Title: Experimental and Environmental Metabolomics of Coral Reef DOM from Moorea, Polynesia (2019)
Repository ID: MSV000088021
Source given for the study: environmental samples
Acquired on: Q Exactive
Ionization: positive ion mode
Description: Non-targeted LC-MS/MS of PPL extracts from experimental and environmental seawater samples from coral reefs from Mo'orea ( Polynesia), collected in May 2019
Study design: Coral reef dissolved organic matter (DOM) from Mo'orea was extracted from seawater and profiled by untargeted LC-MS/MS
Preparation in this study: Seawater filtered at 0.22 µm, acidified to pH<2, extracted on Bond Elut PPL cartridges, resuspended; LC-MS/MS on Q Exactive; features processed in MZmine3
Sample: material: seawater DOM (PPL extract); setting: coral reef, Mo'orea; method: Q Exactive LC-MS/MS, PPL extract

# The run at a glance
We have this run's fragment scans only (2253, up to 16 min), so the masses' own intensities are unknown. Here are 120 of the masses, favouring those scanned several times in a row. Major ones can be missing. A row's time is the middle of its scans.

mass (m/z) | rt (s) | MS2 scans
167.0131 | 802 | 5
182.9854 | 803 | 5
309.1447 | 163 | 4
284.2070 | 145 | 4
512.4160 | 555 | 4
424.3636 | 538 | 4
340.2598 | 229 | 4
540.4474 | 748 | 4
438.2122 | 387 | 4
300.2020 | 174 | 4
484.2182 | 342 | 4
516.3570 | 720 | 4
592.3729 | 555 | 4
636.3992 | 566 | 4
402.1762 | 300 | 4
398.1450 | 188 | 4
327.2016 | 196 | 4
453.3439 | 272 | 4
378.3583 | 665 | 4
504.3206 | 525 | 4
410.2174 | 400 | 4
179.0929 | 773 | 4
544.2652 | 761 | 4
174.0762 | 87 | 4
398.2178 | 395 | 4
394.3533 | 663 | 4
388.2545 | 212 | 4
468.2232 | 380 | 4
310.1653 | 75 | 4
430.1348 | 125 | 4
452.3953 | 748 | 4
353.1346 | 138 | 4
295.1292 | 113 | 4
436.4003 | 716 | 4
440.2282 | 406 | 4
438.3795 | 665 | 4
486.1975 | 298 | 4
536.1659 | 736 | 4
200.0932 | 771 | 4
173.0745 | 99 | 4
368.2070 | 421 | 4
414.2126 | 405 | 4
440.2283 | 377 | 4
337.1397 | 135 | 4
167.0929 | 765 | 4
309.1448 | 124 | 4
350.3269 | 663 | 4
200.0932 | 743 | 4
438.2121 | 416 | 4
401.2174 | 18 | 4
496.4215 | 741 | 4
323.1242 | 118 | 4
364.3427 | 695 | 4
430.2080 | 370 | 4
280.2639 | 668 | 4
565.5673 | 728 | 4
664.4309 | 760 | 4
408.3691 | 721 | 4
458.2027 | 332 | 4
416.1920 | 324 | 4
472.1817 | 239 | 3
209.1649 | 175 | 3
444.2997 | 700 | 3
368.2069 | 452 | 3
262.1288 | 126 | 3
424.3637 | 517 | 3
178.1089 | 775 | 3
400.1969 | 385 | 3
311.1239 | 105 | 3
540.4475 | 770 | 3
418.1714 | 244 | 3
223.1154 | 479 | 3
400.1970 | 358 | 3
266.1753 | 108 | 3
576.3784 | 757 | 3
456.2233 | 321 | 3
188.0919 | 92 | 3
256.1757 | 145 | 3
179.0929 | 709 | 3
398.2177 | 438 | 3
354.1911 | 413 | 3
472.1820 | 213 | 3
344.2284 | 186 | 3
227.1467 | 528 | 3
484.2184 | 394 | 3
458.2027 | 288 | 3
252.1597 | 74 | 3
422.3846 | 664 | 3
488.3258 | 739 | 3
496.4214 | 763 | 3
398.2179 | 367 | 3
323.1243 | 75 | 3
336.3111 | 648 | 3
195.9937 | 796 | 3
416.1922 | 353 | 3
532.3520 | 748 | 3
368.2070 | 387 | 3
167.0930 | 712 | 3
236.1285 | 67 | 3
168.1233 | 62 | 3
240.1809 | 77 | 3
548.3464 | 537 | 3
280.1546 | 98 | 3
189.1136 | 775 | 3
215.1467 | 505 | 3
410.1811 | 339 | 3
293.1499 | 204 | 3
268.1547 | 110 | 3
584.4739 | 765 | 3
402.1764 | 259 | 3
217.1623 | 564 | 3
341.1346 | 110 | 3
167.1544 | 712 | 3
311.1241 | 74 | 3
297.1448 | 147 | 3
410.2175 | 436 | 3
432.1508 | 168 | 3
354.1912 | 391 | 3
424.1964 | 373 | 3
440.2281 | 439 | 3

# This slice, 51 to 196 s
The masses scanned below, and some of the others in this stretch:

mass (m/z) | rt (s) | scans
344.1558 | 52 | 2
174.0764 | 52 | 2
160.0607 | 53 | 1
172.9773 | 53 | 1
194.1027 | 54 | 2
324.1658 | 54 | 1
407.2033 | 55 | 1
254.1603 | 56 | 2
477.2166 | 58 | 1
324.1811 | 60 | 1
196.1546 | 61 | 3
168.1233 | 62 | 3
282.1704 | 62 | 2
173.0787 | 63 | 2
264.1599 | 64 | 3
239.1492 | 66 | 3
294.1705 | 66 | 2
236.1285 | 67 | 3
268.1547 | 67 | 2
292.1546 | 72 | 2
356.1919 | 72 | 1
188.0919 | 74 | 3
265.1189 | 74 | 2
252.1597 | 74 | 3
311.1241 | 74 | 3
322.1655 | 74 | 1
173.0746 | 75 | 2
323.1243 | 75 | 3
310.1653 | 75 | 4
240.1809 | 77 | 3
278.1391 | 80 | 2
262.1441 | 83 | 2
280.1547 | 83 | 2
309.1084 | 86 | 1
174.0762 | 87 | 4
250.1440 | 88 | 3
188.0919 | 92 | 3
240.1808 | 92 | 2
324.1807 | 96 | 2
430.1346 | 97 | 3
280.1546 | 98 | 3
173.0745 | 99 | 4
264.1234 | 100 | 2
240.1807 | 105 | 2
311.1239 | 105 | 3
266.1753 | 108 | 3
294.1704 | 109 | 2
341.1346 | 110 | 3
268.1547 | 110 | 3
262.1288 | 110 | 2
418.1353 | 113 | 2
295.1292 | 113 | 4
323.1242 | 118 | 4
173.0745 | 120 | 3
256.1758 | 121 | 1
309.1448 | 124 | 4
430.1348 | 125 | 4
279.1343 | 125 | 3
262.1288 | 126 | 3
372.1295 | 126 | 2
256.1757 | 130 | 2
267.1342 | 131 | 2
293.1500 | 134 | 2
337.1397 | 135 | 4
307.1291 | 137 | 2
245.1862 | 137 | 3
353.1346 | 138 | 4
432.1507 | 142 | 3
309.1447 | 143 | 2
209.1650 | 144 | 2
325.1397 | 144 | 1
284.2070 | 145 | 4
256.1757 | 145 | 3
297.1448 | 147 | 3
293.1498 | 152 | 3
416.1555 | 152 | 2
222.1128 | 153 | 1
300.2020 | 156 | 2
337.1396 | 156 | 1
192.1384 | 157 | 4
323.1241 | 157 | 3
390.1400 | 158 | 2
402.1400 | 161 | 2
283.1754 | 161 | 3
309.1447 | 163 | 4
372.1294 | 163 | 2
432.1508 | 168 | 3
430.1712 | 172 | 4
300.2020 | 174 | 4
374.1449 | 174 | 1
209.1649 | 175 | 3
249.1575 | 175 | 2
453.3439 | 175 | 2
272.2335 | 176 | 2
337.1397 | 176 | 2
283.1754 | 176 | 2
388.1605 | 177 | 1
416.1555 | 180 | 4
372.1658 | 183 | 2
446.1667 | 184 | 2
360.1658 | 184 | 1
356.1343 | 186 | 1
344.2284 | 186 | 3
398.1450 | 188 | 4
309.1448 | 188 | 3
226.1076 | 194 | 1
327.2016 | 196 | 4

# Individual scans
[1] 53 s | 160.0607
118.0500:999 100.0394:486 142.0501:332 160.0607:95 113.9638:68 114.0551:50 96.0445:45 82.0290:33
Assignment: C6H10NO4+; most likely C6H9NO4 as [M+H]+. No structure assigned. Estimated probability 0.89.
Peak formulas, by exact mass: m/z 96.0445 C5H6NO+ (CH2O2 + H2O lost) | m/z 100.0394 C4H6NO2+ (C2H4O2 lost) | m/z 114.0551 C5H8NO2+ (CH2O2 lost) | m/z 118.0500 C4H8NO3+ (C2H2O lost) | m/z 142.0501 C6H8NO3+ (H2O lost) | m/z 160.0607 precursor

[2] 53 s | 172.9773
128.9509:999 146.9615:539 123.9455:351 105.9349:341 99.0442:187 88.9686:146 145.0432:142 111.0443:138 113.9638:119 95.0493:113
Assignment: Reads as iron adduct ion (FeC4H7NO3+). Estimated probability 0.93.

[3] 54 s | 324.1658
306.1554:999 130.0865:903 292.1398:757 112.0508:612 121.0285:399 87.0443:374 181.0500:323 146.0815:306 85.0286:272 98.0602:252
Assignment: Composition C13H26NO8+; not identified further. This scan alone may not settle the call. Estimated probability 0.97.
Peak formulas, by exact mass: m/z 85.0286 C4H5O2+ | m/z 87.0443 C4H7O2+ | m/z 98.0602 C5H8NO+ | m/z 121.0285 C7H5O2+ | m/z 130.0865 C6H12NO2+ (C7H14O6 lost) | m/z 146.0815 C6H12NO3+ (C7H14O5 lost) | m/z 292.1398 C12H22NO7+ (CH4O lost) | m/z 306.1554 C13H24NO7+ (H2O lost)

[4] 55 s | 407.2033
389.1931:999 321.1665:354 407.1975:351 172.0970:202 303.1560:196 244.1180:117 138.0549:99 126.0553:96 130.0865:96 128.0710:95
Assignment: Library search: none. Tentative formulas, best first: C17H31N2O9+ 0.67; C18H35N2O4S2+ 0.12. If right, neutral C17H30N2O9, [M+H]+. If C17H31N2O9+: assigned product ions: 389.1931 C17H29N2O8+, 321.1665 C13H25N2O7+, 303.1560 C13H23N2O6+, 244.1180 C11H18NO5+, 172.0970 C8H14NO3+, 138.0549 C7H8NO2+, 130.0865 C6H12NO2+, 128.0710 C6H10NO2+, 126.0553 C6H8NO2+. Precursor loses H2O to 389.1931.

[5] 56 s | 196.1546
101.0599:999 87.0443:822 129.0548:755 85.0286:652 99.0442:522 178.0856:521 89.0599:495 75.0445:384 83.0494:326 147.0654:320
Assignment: Ion formula probably C8H22NO4+.

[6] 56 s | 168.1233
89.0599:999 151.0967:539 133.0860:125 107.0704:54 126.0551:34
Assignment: [M+NH4]+ of C6H14O4, probably Triethylene glycol, OCCOCCOCCO. Estimated probability 0.81. Class: Organooxygen compounds.
Peak formulas, by exact mass: m/z 89.0599 C4H9O2+ | m/z 107.0704 C4H11O3+ (C2H7NO lost) | m/z 133.0860 C6H13O3+ (H2O + NH3 lost) | m/z 151.0967 C6H15O4+ (NH3 lost)
Chance of each structure for C6H14O4 [M+NH4]+: Triethylene glycol, OCCOCCOCCO 0.81 | other 0.19

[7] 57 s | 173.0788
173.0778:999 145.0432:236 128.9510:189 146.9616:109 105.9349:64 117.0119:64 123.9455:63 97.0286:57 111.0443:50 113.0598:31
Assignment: Appears at about the same time as scan 6, and the two masses fit one molecule, C6H14O4, as [M+NH4]+ there and [M+Na]+ here. The ion is then C6H14NaO4+.

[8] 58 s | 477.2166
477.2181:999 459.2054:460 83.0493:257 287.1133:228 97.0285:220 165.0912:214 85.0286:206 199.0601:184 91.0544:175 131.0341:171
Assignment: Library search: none. Tentative formulas, best first: C22H39O7P2+ 0.70. If right, neutral C22H38O7P2, [M+H]+. If C22H39O7P2+: assigned ions: 459.2054 C22H37O6P2+, 165.0912 C10H13O2+, 131.0341 C5H7O4+, 97.0285 C5H5O2+, 91.0544 C7H7+, 85.0286 C4H5O2+, 83.0493 C5H7O+. Precursor loses H2O to 459.2054.

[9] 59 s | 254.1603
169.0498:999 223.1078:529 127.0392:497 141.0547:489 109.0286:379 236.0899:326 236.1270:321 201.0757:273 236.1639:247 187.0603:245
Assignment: Composition C10H24NO6+; not identified further. This scan alone may not settle the call.

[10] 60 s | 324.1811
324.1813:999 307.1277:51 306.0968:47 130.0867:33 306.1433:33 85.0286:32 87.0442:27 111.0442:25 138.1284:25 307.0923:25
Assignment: Ion formula probably C17H26NO5+. This scan alone may not settle the call. Estimated probability 0.83.
Peak formulas, by exact mass: m/z 85.0286 C4H5O2+ | m/z 87.0442 C4H7O2+ | m/z 111.0442 C6H7O2+ | m/z 324.1813 precursor

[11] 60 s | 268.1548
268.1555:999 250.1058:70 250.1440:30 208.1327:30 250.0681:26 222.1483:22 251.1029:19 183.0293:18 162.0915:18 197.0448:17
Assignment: Ion formula probably C14H22NO4+. This scan alone may not settle the call. Estimated probability 0.87.
Peak formulas, by exact mass: m/z 162.0915 C10H12NO+ (C4H10O3 lost) | m/z 208.1327 C12H18NO2+ (C2H4O2 lost) | m/z 222.1483 C13H20NO2+ (CH2O2 lost) | m/z 250.1440 C14H20NO3+ (H2O lost) | m/z 268.1555 precursor

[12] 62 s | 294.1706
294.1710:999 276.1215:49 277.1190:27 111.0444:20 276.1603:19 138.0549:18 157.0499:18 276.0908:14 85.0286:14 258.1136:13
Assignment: Ion formula probably C16H24NO4+. Estimated probability 0.59.
Peak formulas, by exact mass: m/z 85.0286 C4H5O2+ | m/z 111.0444 C6H7O2+ (C10H17NO2 lost) | m/z 138.0549 C7H8NO2+ (C9H16O2 lost) | m/z 157.0499 C7H9O4+ (C9H15N lost) | m/z 276.1603 C16H22NO3+ (H2O lost) | m/z 294.1710 precursor

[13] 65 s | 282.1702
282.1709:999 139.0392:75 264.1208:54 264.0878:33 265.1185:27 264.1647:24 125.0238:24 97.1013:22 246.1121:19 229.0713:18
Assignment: Composition C15H24NO4+; not identified further. Estimated probability 0.91.
Peak formulas, by exact mass: m/z 97.1013 C7H13+ (C8H11NO4 lost) | m/z 125.0238 C6H5O3+ (C9H19NO lost) | m/z 139.0392 C7H7O3+ (C8H17NO lost) | m/z 282.1709 precursor

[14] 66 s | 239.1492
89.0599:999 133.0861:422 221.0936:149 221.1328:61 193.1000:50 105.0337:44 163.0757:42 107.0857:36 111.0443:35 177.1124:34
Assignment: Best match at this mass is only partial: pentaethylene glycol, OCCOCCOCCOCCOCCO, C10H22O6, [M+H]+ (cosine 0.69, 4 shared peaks). Tentative formulas, best first: C10H23O6+ 0.60. If right, neutral C10H22O6, [M+H]+. If C10H23O6+: fragments: 133.0861 C6H13O3+, 105.0337 C7H5O+, 89.0599 C4H9O2+.

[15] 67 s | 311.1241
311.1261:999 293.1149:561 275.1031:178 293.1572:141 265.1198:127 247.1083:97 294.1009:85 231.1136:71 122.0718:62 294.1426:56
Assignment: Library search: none. Formula: undetermined. Precursor loses 2 H2O to 275.1031, CH2O2 to 265.1198, CH2O2 + H2O to 247.1083. Small ions: 122.0718 C6H8N3+.

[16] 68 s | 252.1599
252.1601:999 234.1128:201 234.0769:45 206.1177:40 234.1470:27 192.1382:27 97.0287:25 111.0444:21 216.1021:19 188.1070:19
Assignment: Ion formula probably C14H22NO3+.

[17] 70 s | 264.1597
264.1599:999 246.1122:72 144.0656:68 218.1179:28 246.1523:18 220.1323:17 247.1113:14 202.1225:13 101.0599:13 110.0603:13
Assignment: Ion formula probably C15H22NO3+. Estimated probability 0.65.
Peak formulas, by exact mass: m/z 101.0599 C5H9O2+ (C10H13NO lost) | m/z 110.0603 C6H8NO+ (C9H14O2 lost) | m/z 144.0656 C6H10NO3+ (C9H12 lost) | m/z 202.1225 C13H16NO+ (C2H6O2 lost) | m/z 218.1179 C13H16NO2+ (C2H6O lost) | m/z 264.1599 precursor

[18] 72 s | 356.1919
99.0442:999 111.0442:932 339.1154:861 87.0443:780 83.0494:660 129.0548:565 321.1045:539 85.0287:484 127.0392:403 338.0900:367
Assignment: C14H30NO9+; most likely C14H26O9 as [M+NH4]+. No structure assigned. Estimated probability 0.90.
Peak formulas, by exact mass: m/z 83.0494 C5H7O+ | m/z 85.0287 C4H5O2+ | m/z 87.0443 C4H7O2+ | m/z 99.0442 C5H7O2+ | m/z 111.0442 C6H7O2+ | m/z 127.0392 C6H7O3+ | m/z 129.0548 C6H9O3+

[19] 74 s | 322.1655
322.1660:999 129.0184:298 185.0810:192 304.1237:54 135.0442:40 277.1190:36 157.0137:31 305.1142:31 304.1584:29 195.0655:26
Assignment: Ion formula probably C17H24NO5+. Estimated probability 0.75.
Peak formulas, by exact mass: m/z 129.0184 C5H5O4+ (C12H19NO lost) | m/z 135.0442 C8H7O2+ (C9H17NO3 lost) | m/z 157.0137 C6H5O5+ (C11H19N lost) | m/z 185.0810 C9H13O4+ (C8H11NO lost) | m/z 195.0655 C10H11O4+ (C7H13NO lost) | m/z 322.1660 precursor

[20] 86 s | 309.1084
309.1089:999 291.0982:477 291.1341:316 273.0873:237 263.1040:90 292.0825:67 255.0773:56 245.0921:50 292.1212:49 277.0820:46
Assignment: Composition C14H17N2O6+; not identified further. Estimated probability 1.00.
Peak formulas, by exact mass: m/z 245.0921 C13H13N2O3+ (CH2O2 + H2O lost) | m/z 255.0773 C14H11N2O3+ (3 H2O lost) | m/z 273.0873 C14H13N2O4+ (2 H2O lost) | m/z 277.0820 C13H13N2O5+ (CH4O lost) | m/z 291.0982 C14H15N2O5+ (H2O lost) | m/z 292.0825 C14H14NO6+ (NH3 lost) | m/z 309.1089 precursor

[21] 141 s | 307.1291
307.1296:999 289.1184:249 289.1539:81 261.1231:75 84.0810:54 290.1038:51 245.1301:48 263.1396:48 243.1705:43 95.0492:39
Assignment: Composition C15H19N2O5+; not identified further. Estimated probability 0.99.
Peak formulas, by exact mass: m/z 84.0810 C5H10N+ | m/z 95.0492 C6H7O+ | m/z 261.1231 C14H17N2O3+ (CH2O2 lost) | m/z 263.1396 C14H19N2O3+ (CO2 lost) | m/z 289.1184 C15H17N2O4+ (H2O lost) | m/z 307.1296 precursor

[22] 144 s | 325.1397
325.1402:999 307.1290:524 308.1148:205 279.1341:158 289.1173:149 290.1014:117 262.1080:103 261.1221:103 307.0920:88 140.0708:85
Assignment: Composition C15H21N2O6+; not identified further. Estimated probability 0.99.
Peak formulas, by exact mass: m/z 140.0708 C7H10NO2+ (C8H11NO4 lost) | m/z 262.1080 C14H16NO4+ (CH5NO2 lost) | m/z 279.1341 C14H19N2O4+ (CH2O2 lost) | m/z 307.1290 C15H19N2O5+ (H2O lost) | m/z 325.1402 precursor

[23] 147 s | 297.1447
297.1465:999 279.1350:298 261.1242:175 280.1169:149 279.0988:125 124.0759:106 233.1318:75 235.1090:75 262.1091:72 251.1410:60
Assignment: Composition C14H21N2O5+; not identified further. Estimated probability 0.99.
Peak formulas, by exact mass: m/z 124.0759 C7H10NO+ (C7H11NO4 lost) | m/z 235.1090 C12H15N2O3+ (C2H6O2 lost) | m/z 261.1242 C14H17N2O3+ (2 H2O lost) | m/z 279.1350 C14H19N2O4+ (H2O lost) | m/z 297.1465 precursor

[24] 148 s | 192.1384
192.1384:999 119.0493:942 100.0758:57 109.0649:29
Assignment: Composition C12H18NO+; not identified further. Estimated probability 1.00. Class: Benzene and substituted derivatives.
Peak formulas, by exact mass: m/z 100.0758 C5H10NO+ (C7H8 lost) | m/z 119.0493 C8H7O+ (C4H11N lost) | m/z 192.1384 precursor

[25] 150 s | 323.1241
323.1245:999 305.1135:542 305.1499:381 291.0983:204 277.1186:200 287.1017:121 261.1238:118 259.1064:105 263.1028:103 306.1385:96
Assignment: Composition C15H19N2O6+; not identified further. Estimated probability 0.99.
Peak formulas, by exact mass: m/z 261.1238 C14H17N2O3+ (CH2O3 lost) | m/z 263.1028 C13H15N2O4+ (C2H4O2 lost) | m/z 277.1186 C14H17N2O4+ (CH2O2 lost) | m/z 291.0983 C14H15N2O5+ (CH4O lost) | m/z 305.1135 C15H17N2O5+ (H2O lost) | m/z 323.1245 precursor

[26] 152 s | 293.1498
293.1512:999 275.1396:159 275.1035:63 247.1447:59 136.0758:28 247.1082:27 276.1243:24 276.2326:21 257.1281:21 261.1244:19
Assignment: Composition C15H21N2O4+; not identified further. Estimated probability 1.00.
Peak formulas, by exact mass: m/z 136.0758 C8H10NO+ (C7H11NO3 lost) | m/z 247.1082 C13H15N2O3+ (C2H6O lost) | m/z 247.1447 C14H19N2O2+ (CH2O2 lost) | m/z 257.1281 C15H17N2O2+ (2 H2O lost) | m/z 261.1244 C14H17N2O3+ (CH4O lost) | m/z 275.1396 C15H19N2O3+ (H2O lost) | m/z 276.1243 C15H18NO4+ (NH3 lost) | m/z 293.1512 precursor

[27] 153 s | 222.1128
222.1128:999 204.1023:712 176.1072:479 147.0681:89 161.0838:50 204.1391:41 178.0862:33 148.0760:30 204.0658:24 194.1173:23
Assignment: C12H16NO3+; most likely C12H15NO3 as [M+H]+. No structure assigned. Estimated probability 0.92.
Peak formulas, by exact mass: m/z 147.0681 C9H9NO+• | m/z 148.0760 C9H10NO+ (C3H6O2 lost) | m/z 176.1072 C11H14NO+ (CH2O2 lost) | m/z 178.0862 C10H12NO2+ (C2H4O lost) | m/z 204.1023 C12H14NO2+ (H2O lost) | m/z 222.1128 precursor

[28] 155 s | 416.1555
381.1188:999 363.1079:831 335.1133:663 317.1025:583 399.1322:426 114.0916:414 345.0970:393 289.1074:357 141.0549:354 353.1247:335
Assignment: Composition C18H26NO10+; not identified further. Estimated probability 1.00.
Peak formulas, by exact mass: m/z 141.0549 C7H9O3+ | m/z 289.1074 C16H17O5+ | m/z 317.1025 C17H17O6+ | m/z 335.1133 C17H19O7+ | m/z 345.0970 C18H17O7+ | m/z 363.1079 C18H19O8+ (2 H2O + NH3 lost) | m/z 381.1188 C18H21O9+ (H2O + NH3 lost)

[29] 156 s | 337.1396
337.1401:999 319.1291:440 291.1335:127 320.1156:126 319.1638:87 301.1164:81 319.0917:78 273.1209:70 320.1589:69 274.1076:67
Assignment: Composition C16H21N2O6+; not identified further. Estimated probability 0.96.
Peak formulas, by exact mass: m/z 273.1209 C12H19NO6+• | m/z 274.1076 C15H16NO4+ (CH5NO2 lost) | m/z 291.1335 C15H19N2O4+ (CH2O2 lost) | m/z 319.1291 C16H19N2O5+ (H2O lost) | m/z 337.1401 precursor

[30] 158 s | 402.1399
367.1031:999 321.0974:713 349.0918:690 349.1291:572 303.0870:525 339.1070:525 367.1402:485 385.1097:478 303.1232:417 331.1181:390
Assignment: Composition C17H24NO10+; not identified further. Estimated probability 0.99.
Peak formulas, by exact mass: m/z 303.0870 C16H15O6+ | m/z 321.0974 C16H17O7+ | m/z 339.1070 C16H19O8+ (CH5NO2 lost) | m/z 349.0918 C17H17O8+ (2 H2O + NH3 lost) | m/z 367.1031 C17H19O9+ (H2O + NH3 lost)

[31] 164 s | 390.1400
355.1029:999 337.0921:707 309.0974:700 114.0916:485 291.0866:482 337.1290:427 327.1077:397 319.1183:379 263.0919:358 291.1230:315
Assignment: Composition C16H24NO10+; not identified further. Estimated probability 1.00.
Peak formulas, by exact mass: m/z 263.0919 C14H15O5+ | m/z 291.0866 C15H15O6+ | m/z 309.0974 C15H17O7+ | m/z 327.1077 C15H19O8+ (CH5NO2 lost) | m/z 337.0921 C16H17O8+ (2 H2O + NH3 lost) | m/z 355.1029 C16H19O9+ (H2O + NH3 lost)

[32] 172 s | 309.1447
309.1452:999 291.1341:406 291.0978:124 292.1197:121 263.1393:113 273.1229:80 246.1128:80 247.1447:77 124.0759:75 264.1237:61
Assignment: Composition C15H21N2O5+; not identified further. Estimated probability 0.99.
Peak formulas, by exact mass: m/z 124.0759 C7H10NO+ (C8H11NO4 lost) | m/z 246.1128 C14H16NO3+ (CH5NO2 lost) | m/z 247.1447 C14H19N2O2+ (CH2O3 lost) | m/z 263.1393 C14H19N2O3+ (CH2O2 lost) | m/z 264.1237 C14H18NO4+ (CH3NO lost) | m/z 273.1229 C15H17N2O3+ (2 H2O lost) | m/z 291.1341 C15H19N2O4+ (H2O lost) | m/z 309.1452 precursor

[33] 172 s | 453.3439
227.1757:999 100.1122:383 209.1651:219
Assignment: Composition C24H45N4O4+; not identified further. Estimated probability 0.91.
Peak formulas, by exact mass: m/z 100.1122 C6H14N+ | m/z 209.1651 C12H21N2O+ | m/z 227.1757 C12H23N2O2+

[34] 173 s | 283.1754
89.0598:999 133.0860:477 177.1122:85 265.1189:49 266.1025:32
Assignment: C12H26O7, seen as [M+H]+. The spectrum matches Hexaethylene glycol, OCCOCCOCCOCCOCCOCCO (MSI level 2). (Organic oxygen compounds > Organooxygen compounds).
Peak formulas, by exact mass: m/z 89.0598 C4H9O2+ (C8H18O5 lost) | m/z 133.0860 C6H13O3+ (C6H14O4 lost) | m/z 177.1122 C8H17O4+ (C4H10O3 lost)

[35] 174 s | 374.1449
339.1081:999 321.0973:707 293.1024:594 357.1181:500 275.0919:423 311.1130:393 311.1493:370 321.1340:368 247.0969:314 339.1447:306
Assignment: C16H24NO9+; most likely C16H20O9 as [M+NH4]+. No structure assigned. Estimated probability 0.97.
Peak formulas, by exact mass: m/z 247.0969 C14H15O4+ | m/z 275.0919 C15H15O5+ | m/z 293.1024 C15H17O6+ | m/z 311.1130 C15H19O7+ (CH5NO2 lost) | m/z 321.0973 C16H17O7+ (2 H2O + NH3 lost) | m/z 339.1081 C16H19O8+ (H2O + NH3 lost) | m/z 357.1181 C16H21O9+ (NH3 lost)

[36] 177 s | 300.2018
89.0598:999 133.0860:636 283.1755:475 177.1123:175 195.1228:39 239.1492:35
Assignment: Elutes with scan 34, and together they fit one molecule, C12H26O7, as [M+H]+ there and [M+NH4]+ here. C12H26O7, seen as [M+NH4]+; assigned to Hexaethylene glycol, OCCOCCOCCOCCOCCOCCO. Estimated probability 0.95. Class: Organooxygen compounds.
Peak formulas, by exact mass: m/z 89.0598 C4H9O2+ | m/z 133.0860 C6H13O3+ | m/z 283.1755 C12H27O7+ (NH3 lost)
Chance of each structure for C12H26O7 [M+NH4]+: Hexaethylene glycol, OCCOCCOCCOCCOCCOCCO 0.95 | other 0.05

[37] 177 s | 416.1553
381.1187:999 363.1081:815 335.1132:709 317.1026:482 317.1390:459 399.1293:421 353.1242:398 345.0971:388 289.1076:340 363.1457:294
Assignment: C18H26NO10+; most likely C18H22O10 as [M+NH4]+. No structure assigned. Estimated probability 0.97.
Peak formulas, by exact mass: m/z 289.1076 C16H17O5+ | m/z 317.1026 C17H17O6+ | m/z 335.1132 C17H19O7+ | m/z 345.0971 C18H17O7+ | m/z 353.1242 C17H21O8+ (CH5NO2 lost) | m/z 363.1081 C18H19O8+ (2 H2O + NH3 lost) | m/z 381.1187 C18H21O9+ (H2O + NH3 lost) | m/z 399.1293 C18H23O10+ (NH3 lost)

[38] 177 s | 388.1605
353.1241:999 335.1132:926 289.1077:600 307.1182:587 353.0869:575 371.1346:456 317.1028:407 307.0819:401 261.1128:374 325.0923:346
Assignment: C17H26NO9+; most likely C17H22O9 as [M+NH4]+. No structure assigned. Estimated probability 0.99.
Peak formulas, by exact mass: m/z 261.1128 C15H17O4+ | m/z 289.1077 C16H17O5+ | m/z 307.0819 C15H15O7+ | m/z 307.1182 C16H19O6+ | m/z 317.1028 C17H17O6+ | m/z 325.0923 C15H17O8+ | m/z 335.1132 C17H19O7+ (2 H2O + NH3 lost) | m/z 353.1241 C17H21O8+ (H2O + NH3 lost) | m/z 371.1346 C17H23O9+ (NH3 lost)

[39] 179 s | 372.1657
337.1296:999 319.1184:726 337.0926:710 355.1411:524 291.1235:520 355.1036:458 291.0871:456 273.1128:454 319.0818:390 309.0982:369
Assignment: C17H26NO8+; most likely C17H22O8 as [M+NH4]+. No structure assigned. Estimated probability 0.98.
Peak formulas, by exact mass: m/z 273.1128 C16H17O4+ | m/z 291.0871 C15H15O6+ | m/z 291.1235 C16H19O5+ | m/z 309.0982 C15H17O7+ | m/z 319.1184 C17H19O6+ (2 H2O + NH3 lost) | m/z 337.1296 C17H21O7+ (H2O + NH3 lost)

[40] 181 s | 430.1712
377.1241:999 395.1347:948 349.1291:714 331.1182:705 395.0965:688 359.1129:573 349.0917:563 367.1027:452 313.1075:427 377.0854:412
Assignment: C19H28NO10+; most likely C19H24O10 as [M+NH4]+. No structure assigned. Estimated probability 0.99.
Peak formulas, by exact mass: m/z 313.1075 C18H17O5+ | m/z 331.1182 C18H19O6+ | m/z 349.0917 C17H17O8+ | m/z 349.1291 C18H21O7+ | m/z 359.1129 C19H19O7+ | m/z 367.1027 C17H19O9+ | m/z 377.1241 C19H21O8+ (2 H2O + NH3 lost) | m/z 395.1347 C19H23O9+ (H2O + NH3 lost)

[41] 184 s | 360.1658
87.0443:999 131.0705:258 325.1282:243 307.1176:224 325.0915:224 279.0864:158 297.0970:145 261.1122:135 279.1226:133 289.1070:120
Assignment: C16H26NO8+; most likely C16H22O8 as [M+NH4]+. No structure assigned. Estimated probability 0.72.
Peak formulas, by exact mass: m/z 87.0443 C4H7O2+ | m/z 131.0705 C6H11O3+ | m/z 261.1122 C15H17O4+ | m/z 279.0864 C14H15O6+ | m/z 279.1226 C15H19O5+ | m/z 289.1070 C16H17O5+ | m/z 297.0970 C14H17O7+ | m/z 307.1176 C16H19O6+ (2 H2O + NH3 lost) | m/z 325.1282 C16H21O7+ (H2O + NH3 lost)

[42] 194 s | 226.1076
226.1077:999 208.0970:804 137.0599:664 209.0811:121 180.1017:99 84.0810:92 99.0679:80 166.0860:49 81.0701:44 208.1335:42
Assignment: C11H16NO4+; most likely C11H15NO4 as [M+H]+. No structure assigned. Estimated probability 0.89.
Peak formulas, by exact mass: m/z 81.0701 C6H9+ (C5H7NO4 lost) | m/z 84.0810 C5H10N+ (C6H6O4 lost) | m/z 137.0599 C8H9O2+ (C3H7NO2 lost) | m/z 166.0860 C9H12NO2+ (C2H4O2 lost) | m/z 180.1017 C10H14NO2+ (CH2O2 lost) | m/z 208.0970 C11H14NO3+ (H2O lost) | m/z 209.0811 C11H13O4+ (NH3 lost) | m/z 226.1077 precursor

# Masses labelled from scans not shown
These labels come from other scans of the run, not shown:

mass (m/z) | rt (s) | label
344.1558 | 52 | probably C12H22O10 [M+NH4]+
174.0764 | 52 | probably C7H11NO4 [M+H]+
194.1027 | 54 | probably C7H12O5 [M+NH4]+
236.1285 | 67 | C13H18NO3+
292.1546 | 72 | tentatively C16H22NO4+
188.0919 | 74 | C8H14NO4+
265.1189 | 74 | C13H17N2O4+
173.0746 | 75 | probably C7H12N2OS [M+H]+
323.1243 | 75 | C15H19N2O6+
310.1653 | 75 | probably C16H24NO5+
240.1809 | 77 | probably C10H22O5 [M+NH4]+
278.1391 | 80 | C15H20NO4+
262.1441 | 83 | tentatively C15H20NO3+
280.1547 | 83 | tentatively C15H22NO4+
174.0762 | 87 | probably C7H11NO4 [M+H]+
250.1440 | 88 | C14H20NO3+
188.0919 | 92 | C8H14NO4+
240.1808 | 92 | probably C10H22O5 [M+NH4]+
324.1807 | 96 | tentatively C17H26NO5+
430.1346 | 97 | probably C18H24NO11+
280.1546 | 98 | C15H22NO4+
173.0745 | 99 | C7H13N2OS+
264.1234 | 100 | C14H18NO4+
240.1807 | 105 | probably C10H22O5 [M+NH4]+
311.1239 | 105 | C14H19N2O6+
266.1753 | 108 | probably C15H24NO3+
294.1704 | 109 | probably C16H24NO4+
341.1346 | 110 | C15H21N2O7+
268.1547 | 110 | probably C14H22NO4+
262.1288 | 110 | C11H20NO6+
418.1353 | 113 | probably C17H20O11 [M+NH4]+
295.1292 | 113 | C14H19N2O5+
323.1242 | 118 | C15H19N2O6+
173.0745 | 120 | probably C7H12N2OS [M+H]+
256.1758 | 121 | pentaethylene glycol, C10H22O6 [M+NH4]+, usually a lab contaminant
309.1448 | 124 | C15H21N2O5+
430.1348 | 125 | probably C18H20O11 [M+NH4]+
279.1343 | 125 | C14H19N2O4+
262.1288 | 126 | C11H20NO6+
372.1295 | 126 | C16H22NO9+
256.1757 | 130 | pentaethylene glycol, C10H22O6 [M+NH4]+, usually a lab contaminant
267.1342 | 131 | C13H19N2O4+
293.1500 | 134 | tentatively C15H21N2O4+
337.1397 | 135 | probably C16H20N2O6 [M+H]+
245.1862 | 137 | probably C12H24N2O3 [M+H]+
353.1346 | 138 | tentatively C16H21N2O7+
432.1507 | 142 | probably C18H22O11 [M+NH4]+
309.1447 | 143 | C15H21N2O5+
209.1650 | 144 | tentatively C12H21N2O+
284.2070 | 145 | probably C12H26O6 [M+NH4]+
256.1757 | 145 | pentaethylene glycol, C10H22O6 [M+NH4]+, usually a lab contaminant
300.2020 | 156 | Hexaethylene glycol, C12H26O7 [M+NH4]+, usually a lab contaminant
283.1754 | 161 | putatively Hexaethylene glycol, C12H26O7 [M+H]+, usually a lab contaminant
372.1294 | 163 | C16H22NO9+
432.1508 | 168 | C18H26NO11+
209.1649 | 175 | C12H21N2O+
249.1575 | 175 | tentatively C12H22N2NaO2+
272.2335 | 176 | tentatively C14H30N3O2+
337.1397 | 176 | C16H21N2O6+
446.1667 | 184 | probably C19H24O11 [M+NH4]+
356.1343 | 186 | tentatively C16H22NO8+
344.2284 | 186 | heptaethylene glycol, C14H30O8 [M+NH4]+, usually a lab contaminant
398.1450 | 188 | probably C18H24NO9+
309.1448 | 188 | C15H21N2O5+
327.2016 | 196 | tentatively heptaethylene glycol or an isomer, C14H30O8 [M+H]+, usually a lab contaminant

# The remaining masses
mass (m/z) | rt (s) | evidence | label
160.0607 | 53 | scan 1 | probably C6H9NO4 [M+H]+
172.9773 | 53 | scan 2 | probably an iron adduct ion
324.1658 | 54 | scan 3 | probably C13H26NO8+
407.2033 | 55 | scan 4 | not assigned
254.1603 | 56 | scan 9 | probably C10H24NO6+
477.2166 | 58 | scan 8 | not assigned
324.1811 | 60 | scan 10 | tentatively C17H26NO5+
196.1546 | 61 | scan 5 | tentatively C8H22NO4+
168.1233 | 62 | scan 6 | likely Triethylene glycol, C6H14O4 [M+NH4]+, usually a lab contaminant
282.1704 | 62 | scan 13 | C15H24NO4+
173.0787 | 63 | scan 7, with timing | probably [M+Na]+ of the molecule that gives 168.1233 (likely Triethylene glycol), usually a lab contaminant
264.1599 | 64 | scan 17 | tentatively C15H22NO3+
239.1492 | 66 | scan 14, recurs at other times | not assigned (perhaps background, or a peak's tail)
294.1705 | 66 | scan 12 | tentatively C16H24NO4+
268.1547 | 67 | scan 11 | tentatively C14H22NO4+
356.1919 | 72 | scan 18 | probably C14H26O9 [M+NH4]+
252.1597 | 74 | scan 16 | tentatively C14H22NO3+
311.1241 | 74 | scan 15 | not assigned
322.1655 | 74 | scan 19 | tentatively C17H24NO5+
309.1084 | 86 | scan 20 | C14H17N2O6+
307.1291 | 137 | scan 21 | C15H19N2O5+
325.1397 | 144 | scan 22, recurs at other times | C15H21N2O6+ (perhaps background, or a peak's tail)
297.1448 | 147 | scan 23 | C14H21N2O5+
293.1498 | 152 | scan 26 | C15H21N2O4+
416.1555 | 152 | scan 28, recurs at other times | C18H26NO10+ (perhaps background, or a peak's tail)
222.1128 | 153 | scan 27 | probably C12H15NO3 [M+H]+
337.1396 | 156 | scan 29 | C16H21N2O6+
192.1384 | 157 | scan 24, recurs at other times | C12H18NO+ (perhaps background, or a peak's tail)
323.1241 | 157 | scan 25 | C15H19N2O6+
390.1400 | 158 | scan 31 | C16H24NO10+
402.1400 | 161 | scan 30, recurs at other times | C17H24NO10+ (perhaps background, or a peak's tail)
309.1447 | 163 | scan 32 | C15H21N2O5+
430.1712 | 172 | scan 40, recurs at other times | probably C19H24O10 [M+NH4]+ (perhaps background, or a peak's tail)
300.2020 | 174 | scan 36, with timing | probably [M+NH4]+ of the molecule that gives 283.1754 (putatively Hexaethylene glycol), usually a lab contaminant
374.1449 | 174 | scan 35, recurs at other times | probably C16H20O9 [M+NH4]+ (perhaps background, or a peak's tail)
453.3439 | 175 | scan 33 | C24H45N4O4+
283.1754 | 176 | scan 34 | putatively Hexaethylene glycol, C12H26O7 [M+H]+, usually a lab contaminant
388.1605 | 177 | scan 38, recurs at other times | probably C17H22O9 [M+NH4]+ (perhaps background, or a peak's tail)
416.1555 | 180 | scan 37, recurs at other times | probably C18H22O10 [M+NH4]+ (perhaps background, or a peak's tail)
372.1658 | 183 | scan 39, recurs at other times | probably C17H22O8 [M+NH4]+ (perhaps background, or a peak's tail)
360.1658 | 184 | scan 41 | probably C16H22O8 [M+NH4]+
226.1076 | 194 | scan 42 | probably C11H15NO4 [M+H]+

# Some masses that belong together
- At 62 s, 2 masses probably come from one molecule, likely Triethylene glycol (C6H14O4), usually a lab contaminant: 168.1233 [M+NH4]+ and 173.0787 [M+Na]+.
- At 176 s, 2 masses probably come from one molecule, putatively Hexaethylene glycol (C12H26O7), usually a lab contaminant: 283.1754 [M+H]+ and 300.2020 [M+NH4]+.